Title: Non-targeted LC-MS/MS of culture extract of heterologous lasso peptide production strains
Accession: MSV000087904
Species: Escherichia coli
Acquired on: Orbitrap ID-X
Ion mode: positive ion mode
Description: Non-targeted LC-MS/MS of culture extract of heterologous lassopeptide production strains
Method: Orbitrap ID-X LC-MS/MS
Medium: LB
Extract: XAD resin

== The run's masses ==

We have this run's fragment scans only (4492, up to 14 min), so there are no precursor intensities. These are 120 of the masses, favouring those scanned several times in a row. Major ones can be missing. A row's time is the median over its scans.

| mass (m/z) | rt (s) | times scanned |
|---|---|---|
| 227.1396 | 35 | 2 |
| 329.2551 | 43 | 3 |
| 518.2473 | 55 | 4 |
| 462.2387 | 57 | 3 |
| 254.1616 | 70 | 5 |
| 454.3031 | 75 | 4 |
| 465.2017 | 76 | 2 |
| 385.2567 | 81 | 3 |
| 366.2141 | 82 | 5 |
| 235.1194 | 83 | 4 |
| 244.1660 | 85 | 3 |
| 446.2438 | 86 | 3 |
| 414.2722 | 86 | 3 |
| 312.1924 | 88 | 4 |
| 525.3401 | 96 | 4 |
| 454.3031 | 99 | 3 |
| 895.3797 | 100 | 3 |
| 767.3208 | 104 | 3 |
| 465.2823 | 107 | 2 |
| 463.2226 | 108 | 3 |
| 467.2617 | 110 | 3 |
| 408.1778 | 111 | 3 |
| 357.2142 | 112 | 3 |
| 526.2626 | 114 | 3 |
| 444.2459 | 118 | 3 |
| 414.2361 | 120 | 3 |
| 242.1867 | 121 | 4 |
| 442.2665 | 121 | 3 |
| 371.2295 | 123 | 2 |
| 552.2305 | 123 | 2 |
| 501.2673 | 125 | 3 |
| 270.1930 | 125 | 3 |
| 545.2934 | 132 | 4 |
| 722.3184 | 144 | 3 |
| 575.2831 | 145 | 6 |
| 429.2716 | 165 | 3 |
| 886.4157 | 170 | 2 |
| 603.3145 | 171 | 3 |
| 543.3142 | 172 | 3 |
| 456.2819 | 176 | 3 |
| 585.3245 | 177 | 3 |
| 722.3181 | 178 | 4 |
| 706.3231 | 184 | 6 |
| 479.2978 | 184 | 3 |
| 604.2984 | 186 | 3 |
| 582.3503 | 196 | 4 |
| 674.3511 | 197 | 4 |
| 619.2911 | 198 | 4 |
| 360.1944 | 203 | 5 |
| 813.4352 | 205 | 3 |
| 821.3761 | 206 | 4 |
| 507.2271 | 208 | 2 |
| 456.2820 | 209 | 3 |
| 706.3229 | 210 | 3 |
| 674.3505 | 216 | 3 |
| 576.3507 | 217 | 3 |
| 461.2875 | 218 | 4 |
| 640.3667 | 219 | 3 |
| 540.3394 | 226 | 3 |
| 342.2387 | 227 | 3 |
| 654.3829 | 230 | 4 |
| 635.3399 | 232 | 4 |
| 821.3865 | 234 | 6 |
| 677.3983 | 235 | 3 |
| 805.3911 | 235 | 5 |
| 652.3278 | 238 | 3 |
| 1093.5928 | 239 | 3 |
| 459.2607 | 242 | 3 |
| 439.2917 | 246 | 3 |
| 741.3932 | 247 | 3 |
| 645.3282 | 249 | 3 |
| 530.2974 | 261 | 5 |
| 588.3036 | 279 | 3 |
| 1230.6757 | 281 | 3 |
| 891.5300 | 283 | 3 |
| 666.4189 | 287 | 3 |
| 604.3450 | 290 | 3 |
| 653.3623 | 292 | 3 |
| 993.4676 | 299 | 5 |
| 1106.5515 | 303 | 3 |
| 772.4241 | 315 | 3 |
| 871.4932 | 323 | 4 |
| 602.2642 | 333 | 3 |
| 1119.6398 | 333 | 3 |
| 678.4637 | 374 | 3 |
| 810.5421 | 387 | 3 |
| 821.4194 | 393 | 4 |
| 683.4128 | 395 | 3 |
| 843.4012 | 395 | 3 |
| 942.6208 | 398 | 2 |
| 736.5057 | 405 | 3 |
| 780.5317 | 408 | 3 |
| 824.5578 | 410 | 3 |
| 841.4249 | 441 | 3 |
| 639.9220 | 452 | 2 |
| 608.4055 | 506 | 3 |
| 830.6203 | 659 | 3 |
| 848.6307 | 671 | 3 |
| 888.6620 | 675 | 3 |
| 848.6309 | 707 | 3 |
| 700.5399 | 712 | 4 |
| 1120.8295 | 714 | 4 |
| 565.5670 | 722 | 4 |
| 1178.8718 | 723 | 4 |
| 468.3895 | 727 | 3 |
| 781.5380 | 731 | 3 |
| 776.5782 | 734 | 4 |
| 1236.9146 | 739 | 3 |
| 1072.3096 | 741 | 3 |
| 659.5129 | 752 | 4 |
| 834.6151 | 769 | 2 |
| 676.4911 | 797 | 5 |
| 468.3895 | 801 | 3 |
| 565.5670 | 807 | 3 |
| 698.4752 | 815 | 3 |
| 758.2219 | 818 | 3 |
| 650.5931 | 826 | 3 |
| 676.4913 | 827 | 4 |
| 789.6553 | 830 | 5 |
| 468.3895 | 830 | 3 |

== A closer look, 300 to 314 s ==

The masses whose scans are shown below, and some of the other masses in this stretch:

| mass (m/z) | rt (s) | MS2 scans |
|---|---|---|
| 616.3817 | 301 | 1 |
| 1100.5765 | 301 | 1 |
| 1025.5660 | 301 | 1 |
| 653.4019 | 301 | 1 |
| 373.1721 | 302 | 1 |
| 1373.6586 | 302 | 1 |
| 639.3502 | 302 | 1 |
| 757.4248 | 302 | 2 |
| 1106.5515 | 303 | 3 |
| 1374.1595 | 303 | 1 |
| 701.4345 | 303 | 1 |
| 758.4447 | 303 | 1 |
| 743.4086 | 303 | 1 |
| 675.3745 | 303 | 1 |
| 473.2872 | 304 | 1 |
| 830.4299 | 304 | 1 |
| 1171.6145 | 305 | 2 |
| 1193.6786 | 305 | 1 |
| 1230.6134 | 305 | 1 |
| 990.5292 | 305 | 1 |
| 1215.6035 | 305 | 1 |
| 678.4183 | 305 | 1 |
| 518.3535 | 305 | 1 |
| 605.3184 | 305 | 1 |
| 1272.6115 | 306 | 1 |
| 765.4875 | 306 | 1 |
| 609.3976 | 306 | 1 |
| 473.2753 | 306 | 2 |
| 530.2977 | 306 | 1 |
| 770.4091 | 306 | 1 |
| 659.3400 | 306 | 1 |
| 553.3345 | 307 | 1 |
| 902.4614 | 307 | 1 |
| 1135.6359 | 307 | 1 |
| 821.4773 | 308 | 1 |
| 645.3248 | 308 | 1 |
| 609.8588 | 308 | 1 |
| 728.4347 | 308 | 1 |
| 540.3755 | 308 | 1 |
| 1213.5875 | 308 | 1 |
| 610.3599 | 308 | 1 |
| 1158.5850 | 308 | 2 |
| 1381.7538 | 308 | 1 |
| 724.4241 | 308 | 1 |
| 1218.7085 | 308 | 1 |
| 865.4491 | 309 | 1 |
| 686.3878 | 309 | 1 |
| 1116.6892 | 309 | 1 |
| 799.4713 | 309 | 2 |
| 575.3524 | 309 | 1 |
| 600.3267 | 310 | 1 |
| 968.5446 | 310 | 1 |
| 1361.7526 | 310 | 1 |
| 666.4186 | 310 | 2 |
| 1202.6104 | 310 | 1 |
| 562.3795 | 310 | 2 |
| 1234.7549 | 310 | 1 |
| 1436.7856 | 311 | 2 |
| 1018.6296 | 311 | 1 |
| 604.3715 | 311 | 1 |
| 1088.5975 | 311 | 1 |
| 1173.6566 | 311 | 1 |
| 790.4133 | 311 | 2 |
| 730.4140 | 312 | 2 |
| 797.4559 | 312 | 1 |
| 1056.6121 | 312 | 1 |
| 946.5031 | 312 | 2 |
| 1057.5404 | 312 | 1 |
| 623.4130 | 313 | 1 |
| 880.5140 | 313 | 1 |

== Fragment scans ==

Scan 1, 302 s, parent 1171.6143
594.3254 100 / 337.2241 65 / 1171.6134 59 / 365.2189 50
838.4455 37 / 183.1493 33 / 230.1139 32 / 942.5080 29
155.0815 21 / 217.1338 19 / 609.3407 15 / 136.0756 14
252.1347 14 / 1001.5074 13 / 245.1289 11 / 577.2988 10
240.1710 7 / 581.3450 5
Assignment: Small ions: 155.0815 C7H11N2O2+, 136.0756 C8H10NO+. Formula: undetermined. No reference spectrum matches.

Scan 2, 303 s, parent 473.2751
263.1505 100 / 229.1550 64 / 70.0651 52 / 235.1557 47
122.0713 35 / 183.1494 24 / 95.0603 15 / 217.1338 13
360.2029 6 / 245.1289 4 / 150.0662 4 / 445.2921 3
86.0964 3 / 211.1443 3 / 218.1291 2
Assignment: C25H37N4O5+; most likely C25H36N4O5 as [M+H]+. No structure assigned. Likely class: Polypeptides.
Peaks:
  70.0651 C4H8N+
  95.0603 C5H7N2+
  122.0713 C6H8N3+
  183.1494 C10H19N2O+
  217.1338 C13H17N2O+
  229.1550 C11H21N2O3+
  235.1557 C12H19N4O+
  263.1505 C13H19N4O2+
Chance of each structure for C25H36N4O5 [M+H]+:
  CCC(C)C(NC(=O)C1CCCN1C(=O)C(Cc1ccccc1)NC(=O)C1CCCN1)C(=O)O (in silico) 10%
  CC(C)CC(NC(=O)C1CCCN1C(=O)C(Cc1ccccc1)NC(=O)C1CCCN1)C(=O)O (in silico) 3%
  not listed 87%

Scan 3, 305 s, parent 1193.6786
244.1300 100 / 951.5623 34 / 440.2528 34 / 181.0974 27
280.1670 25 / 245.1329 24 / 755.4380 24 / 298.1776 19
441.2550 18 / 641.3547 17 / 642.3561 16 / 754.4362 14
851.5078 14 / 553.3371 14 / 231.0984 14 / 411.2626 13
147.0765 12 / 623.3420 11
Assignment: Small ions: 147.0765 C5H11N2O3+. Formula: undetermined. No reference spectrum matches.

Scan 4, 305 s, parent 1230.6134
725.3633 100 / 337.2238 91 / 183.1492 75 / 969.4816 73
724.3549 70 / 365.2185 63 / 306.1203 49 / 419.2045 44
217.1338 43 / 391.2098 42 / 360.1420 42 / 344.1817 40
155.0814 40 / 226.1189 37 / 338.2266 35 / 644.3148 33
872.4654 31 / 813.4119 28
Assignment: Small ions: 155.0814 C7H11N2O2+. Formula: undetermined. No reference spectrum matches.

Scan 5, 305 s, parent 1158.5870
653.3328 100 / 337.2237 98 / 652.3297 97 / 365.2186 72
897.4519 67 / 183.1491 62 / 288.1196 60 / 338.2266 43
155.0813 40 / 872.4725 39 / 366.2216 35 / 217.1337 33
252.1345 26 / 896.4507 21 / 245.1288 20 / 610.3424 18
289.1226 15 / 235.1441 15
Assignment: Small ions: 155.0813 C7H11N2O2+. Formula: undetermined. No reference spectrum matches.

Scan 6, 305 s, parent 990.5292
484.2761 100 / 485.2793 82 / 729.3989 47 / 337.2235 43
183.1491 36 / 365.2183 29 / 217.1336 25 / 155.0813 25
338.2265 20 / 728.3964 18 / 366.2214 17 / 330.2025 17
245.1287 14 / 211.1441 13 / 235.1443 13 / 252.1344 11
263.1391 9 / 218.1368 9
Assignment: C50H72N9O12+; most likely C50H71N9O12 as [M+H]+. No structure assigned. A better scan would help confirm this.
Peaks:
  155.0813 C7H11N2O2+
  183.1491 C10H19N2O+
  211.1441 C11H19N2O2+
  217.1336 C13H17N2O+
  235.1443 C13H19N2O2+
  245.1287 C14H17N2O2+
  252.1344 C12H18N3O3+
  263.1391 C14H19N2O3+
  337.2235 C17H29N4O3+
  485.2793 C31H37N2O3+

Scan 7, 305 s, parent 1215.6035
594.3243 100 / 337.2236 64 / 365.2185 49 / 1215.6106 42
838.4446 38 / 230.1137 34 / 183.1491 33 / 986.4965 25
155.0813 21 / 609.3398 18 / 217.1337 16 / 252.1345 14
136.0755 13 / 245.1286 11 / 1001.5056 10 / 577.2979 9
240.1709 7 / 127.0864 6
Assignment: Small ions: 155.0813 C7H11N2O2+, 136.0755 C8H10NO+, 127.0864 C6H11N2O+. Formula: undetermined. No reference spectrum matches.

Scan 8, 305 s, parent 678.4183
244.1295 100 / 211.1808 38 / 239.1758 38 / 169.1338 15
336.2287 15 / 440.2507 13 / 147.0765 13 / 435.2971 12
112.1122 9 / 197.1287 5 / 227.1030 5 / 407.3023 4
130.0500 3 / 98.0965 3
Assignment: Best ion formula, uncertain: C33H56N7O8+.
Peaks:
  112.1122 C7H14N+
  147.0765 C5H11N2O3+
  169.1338 C9H17N2O+
  197.1287 C10H17N2O2+
  211.1808 C12H23N2O+
  239.1758 C13H23N2O2+
  336.2287 C18H30N3O3+
  435.2971 C23H39N4O4+
  440.2507 C20H34N5O6+

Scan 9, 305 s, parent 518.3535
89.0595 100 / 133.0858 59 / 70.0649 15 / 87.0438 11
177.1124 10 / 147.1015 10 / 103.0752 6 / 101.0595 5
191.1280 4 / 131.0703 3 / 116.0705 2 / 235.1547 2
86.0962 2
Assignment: C23H52NO11+; most likely C23H48O11 as [M+NH4]+. No structure assigned. Likely class: Organooxygen compounds.
Peaks:
  87.0438 C4H7O2+
  89.0595 C4H9O2+
  101.0595 C5H9O2+
  103.0752 C5H11O2+
  133.0858 C6H13O3+
  147.1015 C7H15O3+
  177.1124 C8H17O4+

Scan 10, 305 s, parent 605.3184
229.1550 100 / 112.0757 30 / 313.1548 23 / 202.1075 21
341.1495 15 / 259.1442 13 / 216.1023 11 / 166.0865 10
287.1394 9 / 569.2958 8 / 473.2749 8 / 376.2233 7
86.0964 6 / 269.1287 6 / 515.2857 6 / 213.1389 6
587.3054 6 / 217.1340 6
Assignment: Small ions: 166.0865 C9H12NO2+, 112.0757 C6H10NO+, 86.0964 C5H12N+. Candidate ion formulas, none certain: C30H45N4O9+ 0.24. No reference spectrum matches.

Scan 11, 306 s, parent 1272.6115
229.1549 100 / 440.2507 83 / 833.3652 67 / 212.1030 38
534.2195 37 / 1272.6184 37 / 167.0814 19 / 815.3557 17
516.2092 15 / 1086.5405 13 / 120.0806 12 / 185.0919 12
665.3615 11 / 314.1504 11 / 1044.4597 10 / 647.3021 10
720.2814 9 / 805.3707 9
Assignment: Small ions: 167.0814 C8H11N2O2+, 120.0806 C8H10N+. Formula: undetermined. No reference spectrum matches.

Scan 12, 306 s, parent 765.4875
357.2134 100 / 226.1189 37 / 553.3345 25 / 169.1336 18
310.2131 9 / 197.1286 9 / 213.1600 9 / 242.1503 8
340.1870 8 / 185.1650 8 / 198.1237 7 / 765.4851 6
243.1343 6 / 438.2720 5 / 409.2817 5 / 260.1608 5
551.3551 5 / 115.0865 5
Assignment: C37H65N8O9+; most likely C37H64N8O9 as [M+H]+. No structure assigned.
Peaks:
  115.0865 C5H11N2O+
  169.1336 C9H17N2O+
  185.1650 C10H21N2O+
  197.1286 C10H17N2O2+
  198.1237 C9H16N3O2+
  213.1600 C11H21N2O2+
  226.1189 C10H16N3O3+
  242.1503 C11H20N3O3+
  310.2131 C16H28N3O3+
  438.2720 C21H36N5O5+
  551.3551 C27H47N6O6+
  553.3345 C26H45N6O7+
  765.4851 precursor

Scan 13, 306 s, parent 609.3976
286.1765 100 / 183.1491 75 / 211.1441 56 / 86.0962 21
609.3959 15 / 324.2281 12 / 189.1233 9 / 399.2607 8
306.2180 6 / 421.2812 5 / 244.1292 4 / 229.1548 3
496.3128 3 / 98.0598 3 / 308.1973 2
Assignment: C30H53N6O7+; most likely C30H52N6O7 as [M+H]+. No structure assigned. Likely class: Polypeptides.
Peaks:
  86.0962 C5H12N+
  183.1491 C10H19N2O+
  189.1233 C8H17N2O3+
  211.1441 C11H19N2O2+
  286.1765 C13H24N3O4+
  306.2180 C17H28N3O2+
  324.2281 C17H30N3O3+
  399.2607 C19H35N4O5+
  421.2812 C22H37N4O4+
  609.3959 precursor

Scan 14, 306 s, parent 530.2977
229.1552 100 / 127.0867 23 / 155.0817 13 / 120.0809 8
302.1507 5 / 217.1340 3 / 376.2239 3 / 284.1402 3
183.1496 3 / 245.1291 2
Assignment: C27H40N5O6+; most likely C27H39N5O6 as [M+H]+. No structure assigned. Likely class: Polypeptides.
Peaks:
  120.0809 C8H10N+
  127.0867 C6H11N2O+
  155.0817 C7H11N2O2+
  229.1552 C11H21N2O3+
  302.1507 C16H20N3O3+
Chance of each structure for C27H39N5O6 [M+H]+:
  CCC(C)C(NC(=O)C1CCCN1C(=O)C(Cc1ccccc1)NC(=O)C1CCCN1C(=O)CN)C(=O)O 49%
  CC(C)CC(NC(=O)C1CCCN1C(=O)C(Cc1ccccc1)NC(=O)C1CCCN1C(=O)CN)C(=O)O 21%
  not listed 30%

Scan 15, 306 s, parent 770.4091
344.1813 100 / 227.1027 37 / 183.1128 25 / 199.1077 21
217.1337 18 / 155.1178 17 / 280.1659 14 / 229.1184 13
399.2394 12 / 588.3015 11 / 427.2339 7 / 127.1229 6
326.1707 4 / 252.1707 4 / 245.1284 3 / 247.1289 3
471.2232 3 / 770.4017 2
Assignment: C38H56N7O10+; most likely C38H55N7O10 as [M+H]+. No structure assigned.
Peaks:
  127.1229 C7H15N2+
  155.1178 C8H15N2O+
  183.1128 C9H15N2O2+
  199.1077 C9H15N2O3+
  217.1337 C13H17N2O+
  227.1027 C10H15N2O4+
  229.1184 C10H17N2O4+
  252.1707 C13H22N3O2+
  280.1659 C14H22N3O3+
  326.1707 C15H24N3O5+
  344.1813 C15H26N3O6+
  399.2394 C22H31N4O3+
  588.3015 C29H42N5O8+
  770.4017 precursor

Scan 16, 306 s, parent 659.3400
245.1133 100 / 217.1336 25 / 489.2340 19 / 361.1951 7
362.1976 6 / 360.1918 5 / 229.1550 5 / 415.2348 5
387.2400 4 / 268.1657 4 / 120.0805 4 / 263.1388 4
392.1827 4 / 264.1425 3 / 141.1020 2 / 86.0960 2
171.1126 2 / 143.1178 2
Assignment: Likely CC(NC(=O)C(N)C(C)C)C(=O)N1CCCC1C(=O)NC(Cc1ccccc1)C(=O)N1CCCC1C(=O)NC(CCC(=O)O)C(=O)O or a close isomer (C32H46N6O9, [M+H]+). Likely class: Carboxylic acids and derivatives.
Peaks:
  120.0805 C8H10N+
  217.1336 C13H17N2O+
  229.1550 C11H21N2O3+
  245.1133 C10H17N2O5+
  263.1388 C14H19N2O3+
  268.1657 C13H22N3O3+
  360.1918 C19H26N3O4+
  361.1951 C28H25+
  387.2400 C21H31N4O3+
  415.2348 C22H31N4O4+
  489.2340 C24H33N4O7+

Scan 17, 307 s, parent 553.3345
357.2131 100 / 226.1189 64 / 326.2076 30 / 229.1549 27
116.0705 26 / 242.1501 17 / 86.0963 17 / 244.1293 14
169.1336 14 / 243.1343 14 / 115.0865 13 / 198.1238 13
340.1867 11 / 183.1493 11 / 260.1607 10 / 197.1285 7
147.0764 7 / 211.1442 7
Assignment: C26H45N6O7+; most likely C26H44N6O7 as [M+H]+. No structure assigned.
Peaks:
  86.0963 C5H12N+
  115.0865 C5H11N2O+
  116.0705 C5H10NO2+
  147.0764 C5H11N2O3+
  169.1336 C9H17N2O+
  183.1493 C10H19N2O+
  197.1285 C10H17N2O2+
  198.1238 C9H16N3O2+
  211.1442 C11H19N2O2+
  226.1189 C10H16N3O3+
  229.1549 C11H21N2O3+
  242.1501 C11H20N3O3+
  244.1293 C10H18N3O4+
  260.1607 C11H22N3O4+
  326.2076 C16H28N3O4+
  340.1867 C16H26N3O5+
  357.2131 C16H29N4O5+

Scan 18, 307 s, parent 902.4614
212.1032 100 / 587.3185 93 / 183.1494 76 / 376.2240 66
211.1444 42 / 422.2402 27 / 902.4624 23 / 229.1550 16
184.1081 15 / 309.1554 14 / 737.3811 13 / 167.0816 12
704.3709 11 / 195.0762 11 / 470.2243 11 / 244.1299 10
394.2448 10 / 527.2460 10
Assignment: C42H64N9O13+; most likely C42H63N9O13 as [M+H]+. No structure assigned.
Peaks:
  167.0816 C8H11N2O2+
  183.1494 C10H19N2O+
  184.1081 C8H14N3O2+
  195.0762 C9H11N2O3+
  211.1444 C11H19N2O2+
  212.1032 C9H14N3O3+
  229.1550 C11H21N2O3+
  737.3811 C33H53N8O11+
  902.4624 precursor

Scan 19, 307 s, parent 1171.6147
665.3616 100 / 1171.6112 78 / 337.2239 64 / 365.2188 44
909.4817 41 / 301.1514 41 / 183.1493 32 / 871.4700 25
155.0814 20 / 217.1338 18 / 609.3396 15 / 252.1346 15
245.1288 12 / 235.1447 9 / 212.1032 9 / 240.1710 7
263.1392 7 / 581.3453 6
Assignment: Small ions: 155.0814 C7H11N2O2+. Formula: undetermined. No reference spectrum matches.

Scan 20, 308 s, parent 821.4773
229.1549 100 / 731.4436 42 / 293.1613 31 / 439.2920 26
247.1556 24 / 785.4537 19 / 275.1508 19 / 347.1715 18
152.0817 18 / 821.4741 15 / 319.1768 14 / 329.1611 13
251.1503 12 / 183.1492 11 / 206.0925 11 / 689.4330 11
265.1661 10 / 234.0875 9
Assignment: Losses from the precursor: 2 H2O to 785.4537, C5H8O4 to 689.4330. Small ions: 152.0817 C7H10N3O+. Formula: undetermined. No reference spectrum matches.

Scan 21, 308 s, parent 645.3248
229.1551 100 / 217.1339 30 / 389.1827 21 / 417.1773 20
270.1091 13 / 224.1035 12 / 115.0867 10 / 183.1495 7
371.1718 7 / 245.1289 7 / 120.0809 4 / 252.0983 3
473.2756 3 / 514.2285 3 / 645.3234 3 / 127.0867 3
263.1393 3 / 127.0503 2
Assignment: Small ions: 115.0867 C5H11N2O+. Candidate ion formulas, none certain: C31H45N6O9+ 0.11. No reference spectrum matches.

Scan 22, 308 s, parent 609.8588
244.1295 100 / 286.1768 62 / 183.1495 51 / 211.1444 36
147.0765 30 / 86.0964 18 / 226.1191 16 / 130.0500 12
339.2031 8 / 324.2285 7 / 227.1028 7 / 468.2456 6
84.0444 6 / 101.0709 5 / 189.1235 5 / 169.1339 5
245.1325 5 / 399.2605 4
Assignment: Small ions: 147.0765 C5H11N2O3+, 130.0500 C5H8NO3+, 101.0709 C4H9N2O+, 86.0964 C5H12N+, 84.0444 C4H6NO+. Formula: undetermined. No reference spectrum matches.

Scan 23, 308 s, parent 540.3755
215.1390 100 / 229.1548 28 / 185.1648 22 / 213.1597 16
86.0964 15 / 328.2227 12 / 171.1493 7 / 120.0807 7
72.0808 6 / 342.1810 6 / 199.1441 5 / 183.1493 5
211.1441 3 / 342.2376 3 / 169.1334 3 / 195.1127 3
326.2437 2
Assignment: C27H50N5O6+; most likely C27H49N5O6 as [M+H]+. No structure assigned.
Peaks:
  72.0808 C4H10N+
  86.0964 C5H12N+
  120.0807 C8H10N+
  171.1493 C9H19N2O+
  183.1493 C10H19N2O+
  185.1648 C10H21N2O+
  199.1441 C10H19N2O2+
  213.1597 C11H21N2O2+
  215.1390 C10H19N2O3+
  229.1548 C11H21N2O3+
  328.2227 C16H30N3O4+

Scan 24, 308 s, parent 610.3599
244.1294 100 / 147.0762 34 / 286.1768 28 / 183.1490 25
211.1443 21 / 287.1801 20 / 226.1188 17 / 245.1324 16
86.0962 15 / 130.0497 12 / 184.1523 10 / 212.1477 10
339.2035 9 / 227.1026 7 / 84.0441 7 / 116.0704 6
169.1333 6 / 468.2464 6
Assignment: Best ion formula, uncertain: C33H48N5O6+.
Peaks:
  84.0441 C4H6NO+
  86.0962 C5H12N+
  116.0704 C5H10NO2+
  130.0497 C5H8NO3+
  147.0762 C5H11N2O3+
  169.1333 C9H17N2O+
  183.1490 C10H19N2O+
  211.1443 C11H19N2O2+
  226.1188 C10H16N3O3+
  227.1026 C10H15N2O4+
  244.1294 C10H18N3O4+
  286.1768 C13H24N3O4+
  287.1801 C22H23+
  339.2035 C16H27N4O4+

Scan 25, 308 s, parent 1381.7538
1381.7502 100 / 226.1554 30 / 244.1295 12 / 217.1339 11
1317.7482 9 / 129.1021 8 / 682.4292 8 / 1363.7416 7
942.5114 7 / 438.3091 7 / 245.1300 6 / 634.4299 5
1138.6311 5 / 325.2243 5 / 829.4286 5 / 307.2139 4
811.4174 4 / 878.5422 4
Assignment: Losses from the precursor: H2O to 1363.7416. Small ions: 129.1021 C6H13N2O+. Formula: undetermined. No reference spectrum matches.

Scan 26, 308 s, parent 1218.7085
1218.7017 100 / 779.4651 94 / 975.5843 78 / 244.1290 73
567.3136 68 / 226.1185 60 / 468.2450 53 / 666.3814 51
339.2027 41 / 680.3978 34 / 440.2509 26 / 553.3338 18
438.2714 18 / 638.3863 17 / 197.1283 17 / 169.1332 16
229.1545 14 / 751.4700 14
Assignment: Formula: undetermined. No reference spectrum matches.

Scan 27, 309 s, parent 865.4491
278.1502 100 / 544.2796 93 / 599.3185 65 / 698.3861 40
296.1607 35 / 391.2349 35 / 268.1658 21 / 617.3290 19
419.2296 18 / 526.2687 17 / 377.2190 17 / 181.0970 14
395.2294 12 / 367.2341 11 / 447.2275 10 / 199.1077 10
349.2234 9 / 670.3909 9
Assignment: Formula: undetermined. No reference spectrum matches.

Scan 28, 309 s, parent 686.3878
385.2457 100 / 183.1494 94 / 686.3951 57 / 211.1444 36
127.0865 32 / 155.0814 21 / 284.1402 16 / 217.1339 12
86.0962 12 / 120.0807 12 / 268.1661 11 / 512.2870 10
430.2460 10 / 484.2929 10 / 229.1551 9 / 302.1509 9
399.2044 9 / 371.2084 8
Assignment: Small ions: 155.0814 C7H11N2O2+, 127.0865 C6H11N2O+, 120.0807 C8H10N+, 86.0962 C5H12N+. Candidate ion formulas, none certain: C33H56N3O12+ 0.12. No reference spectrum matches.

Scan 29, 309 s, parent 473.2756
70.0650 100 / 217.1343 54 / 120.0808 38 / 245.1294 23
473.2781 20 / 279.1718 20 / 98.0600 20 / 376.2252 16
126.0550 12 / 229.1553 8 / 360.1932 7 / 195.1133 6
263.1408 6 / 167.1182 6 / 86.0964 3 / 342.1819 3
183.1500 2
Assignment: C25H37N4O5+; most likely C25H36N4O5 as [M+H]+. No structure assigned.
Peaks:
  70.0650 C4H8N+
  98.0600 C5H8NO+
  120.0808 C8H10N+
  126.0550 C6H8NO2+
  167.1182 C9H15N2O+
  195.1133 C10H15N2O2+
  217.1343 C13H17N2O+
  229.1553 C11H21N2O3+
  245.1294 C14H17N2O2+
  279.1718 C18H21N3+•
  473.2781 precursor
Chance of each structure for C25H36N4O5 [M+H]+:
  CC(C)CC(NC(=O)C(Cc1ccccc1)NC(=O)C1CCCN1C(=O)C1CCCN1)C(=O)O (in silico) 16%
  CCC(C)C(NC(=O)C(Cc1ccccc1)NC(=O)C1CCCN1C(=O)C1CCCN1)C(=O)O (in silico) 7%
  not listed 77%

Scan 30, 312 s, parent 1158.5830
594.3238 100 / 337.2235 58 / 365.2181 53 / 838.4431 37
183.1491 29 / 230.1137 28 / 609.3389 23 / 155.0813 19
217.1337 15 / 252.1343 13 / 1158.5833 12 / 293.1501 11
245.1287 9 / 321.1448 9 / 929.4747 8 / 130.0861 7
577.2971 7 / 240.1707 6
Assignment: Small ions: 155.0813 C7H11N2O2+, 130.0861 C6H12NO2+. Formula: undetermined. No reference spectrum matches.

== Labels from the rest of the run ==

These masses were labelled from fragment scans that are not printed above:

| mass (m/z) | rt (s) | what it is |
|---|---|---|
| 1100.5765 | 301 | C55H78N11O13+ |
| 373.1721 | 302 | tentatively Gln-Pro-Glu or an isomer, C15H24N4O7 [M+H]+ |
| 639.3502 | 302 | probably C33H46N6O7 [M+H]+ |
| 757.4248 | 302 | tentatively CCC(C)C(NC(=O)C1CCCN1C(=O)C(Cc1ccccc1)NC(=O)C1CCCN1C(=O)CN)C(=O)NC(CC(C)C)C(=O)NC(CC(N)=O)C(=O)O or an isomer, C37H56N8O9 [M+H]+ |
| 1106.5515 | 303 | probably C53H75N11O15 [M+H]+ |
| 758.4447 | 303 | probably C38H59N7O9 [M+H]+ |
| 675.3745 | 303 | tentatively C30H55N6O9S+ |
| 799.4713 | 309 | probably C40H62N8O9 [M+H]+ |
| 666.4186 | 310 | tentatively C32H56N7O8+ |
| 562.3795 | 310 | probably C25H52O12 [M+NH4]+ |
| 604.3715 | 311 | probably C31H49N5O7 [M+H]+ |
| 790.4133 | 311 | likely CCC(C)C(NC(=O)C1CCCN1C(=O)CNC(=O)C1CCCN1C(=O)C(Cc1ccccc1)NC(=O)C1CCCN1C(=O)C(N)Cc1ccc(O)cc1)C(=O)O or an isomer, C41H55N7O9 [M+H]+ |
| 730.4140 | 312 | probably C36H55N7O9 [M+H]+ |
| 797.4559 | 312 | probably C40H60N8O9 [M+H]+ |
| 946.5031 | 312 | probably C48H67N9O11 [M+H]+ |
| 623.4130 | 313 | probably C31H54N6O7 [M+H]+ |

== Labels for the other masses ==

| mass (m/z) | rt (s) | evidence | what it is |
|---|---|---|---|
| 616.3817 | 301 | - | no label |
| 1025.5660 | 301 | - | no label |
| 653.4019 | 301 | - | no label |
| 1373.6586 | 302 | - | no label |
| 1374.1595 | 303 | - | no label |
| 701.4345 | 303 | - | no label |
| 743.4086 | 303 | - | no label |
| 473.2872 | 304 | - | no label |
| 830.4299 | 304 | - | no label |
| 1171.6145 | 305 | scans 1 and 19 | no label |
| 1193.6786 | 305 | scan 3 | no label |
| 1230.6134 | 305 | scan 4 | no label |
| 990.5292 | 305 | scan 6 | probably C50H71N9O12 [M+H]+ |
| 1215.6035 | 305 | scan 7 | no label |
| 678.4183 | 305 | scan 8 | tentatively C33H56N7O8+ |
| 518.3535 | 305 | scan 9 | probably C23H48O11 [M+NH4]+ |
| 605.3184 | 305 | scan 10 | no label |
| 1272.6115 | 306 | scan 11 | no label |
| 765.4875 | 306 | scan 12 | probably C37H64N8O9 [M+H]+ |
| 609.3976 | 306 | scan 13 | probably C30H52N6O7 [M+H]+ |
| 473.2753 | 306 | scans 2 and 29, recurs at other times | probably C25H36N4O5 [M+H]+ (perhaps background, or a peak's tail) |
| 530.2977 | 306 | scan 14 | probably C27H39N5O6 [M+H]+ |
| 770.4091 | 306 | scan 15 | probably C38H55N7O10 [M+H]+ |
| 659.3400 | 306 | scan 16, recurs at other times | likely CC(NC(=O)C(N)C(C)C)C(=O)N1CCCC1C(=O)NC(Cc1ccccc1)C(=O)N1CCCC1C(=O)NC(CCC(=O)O)C(=O)O or an isomer, C32H46N6O9 [M+H]+ (perhaps background, or a peak's tail) |
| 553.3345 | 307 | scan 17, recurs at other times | probably C26H44N6O7 [M+H]+ (perhaps background, or a peak's tail) |
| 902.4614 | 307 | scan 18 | probably C42H63N9O13 [M+H]+ |
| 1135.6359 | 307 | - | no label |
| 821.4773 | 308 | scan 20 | no label |
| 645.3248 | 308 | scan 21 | no label |
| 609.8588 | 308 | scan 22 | no label |
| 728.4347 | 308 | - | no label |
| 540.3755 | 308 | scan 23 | probably C27H49N5O6 [M+H]+ |
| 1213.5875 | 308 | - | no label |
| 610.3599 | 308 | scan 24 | tentatively C33H48N5O6+ |
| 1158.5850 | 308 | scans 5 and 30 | no label |
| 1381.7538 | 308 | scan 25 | no label |
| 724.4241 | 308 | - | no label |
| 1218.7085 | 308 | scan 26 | no label |
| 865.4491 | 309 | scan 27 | no label |
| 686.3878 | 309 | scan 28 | no label |
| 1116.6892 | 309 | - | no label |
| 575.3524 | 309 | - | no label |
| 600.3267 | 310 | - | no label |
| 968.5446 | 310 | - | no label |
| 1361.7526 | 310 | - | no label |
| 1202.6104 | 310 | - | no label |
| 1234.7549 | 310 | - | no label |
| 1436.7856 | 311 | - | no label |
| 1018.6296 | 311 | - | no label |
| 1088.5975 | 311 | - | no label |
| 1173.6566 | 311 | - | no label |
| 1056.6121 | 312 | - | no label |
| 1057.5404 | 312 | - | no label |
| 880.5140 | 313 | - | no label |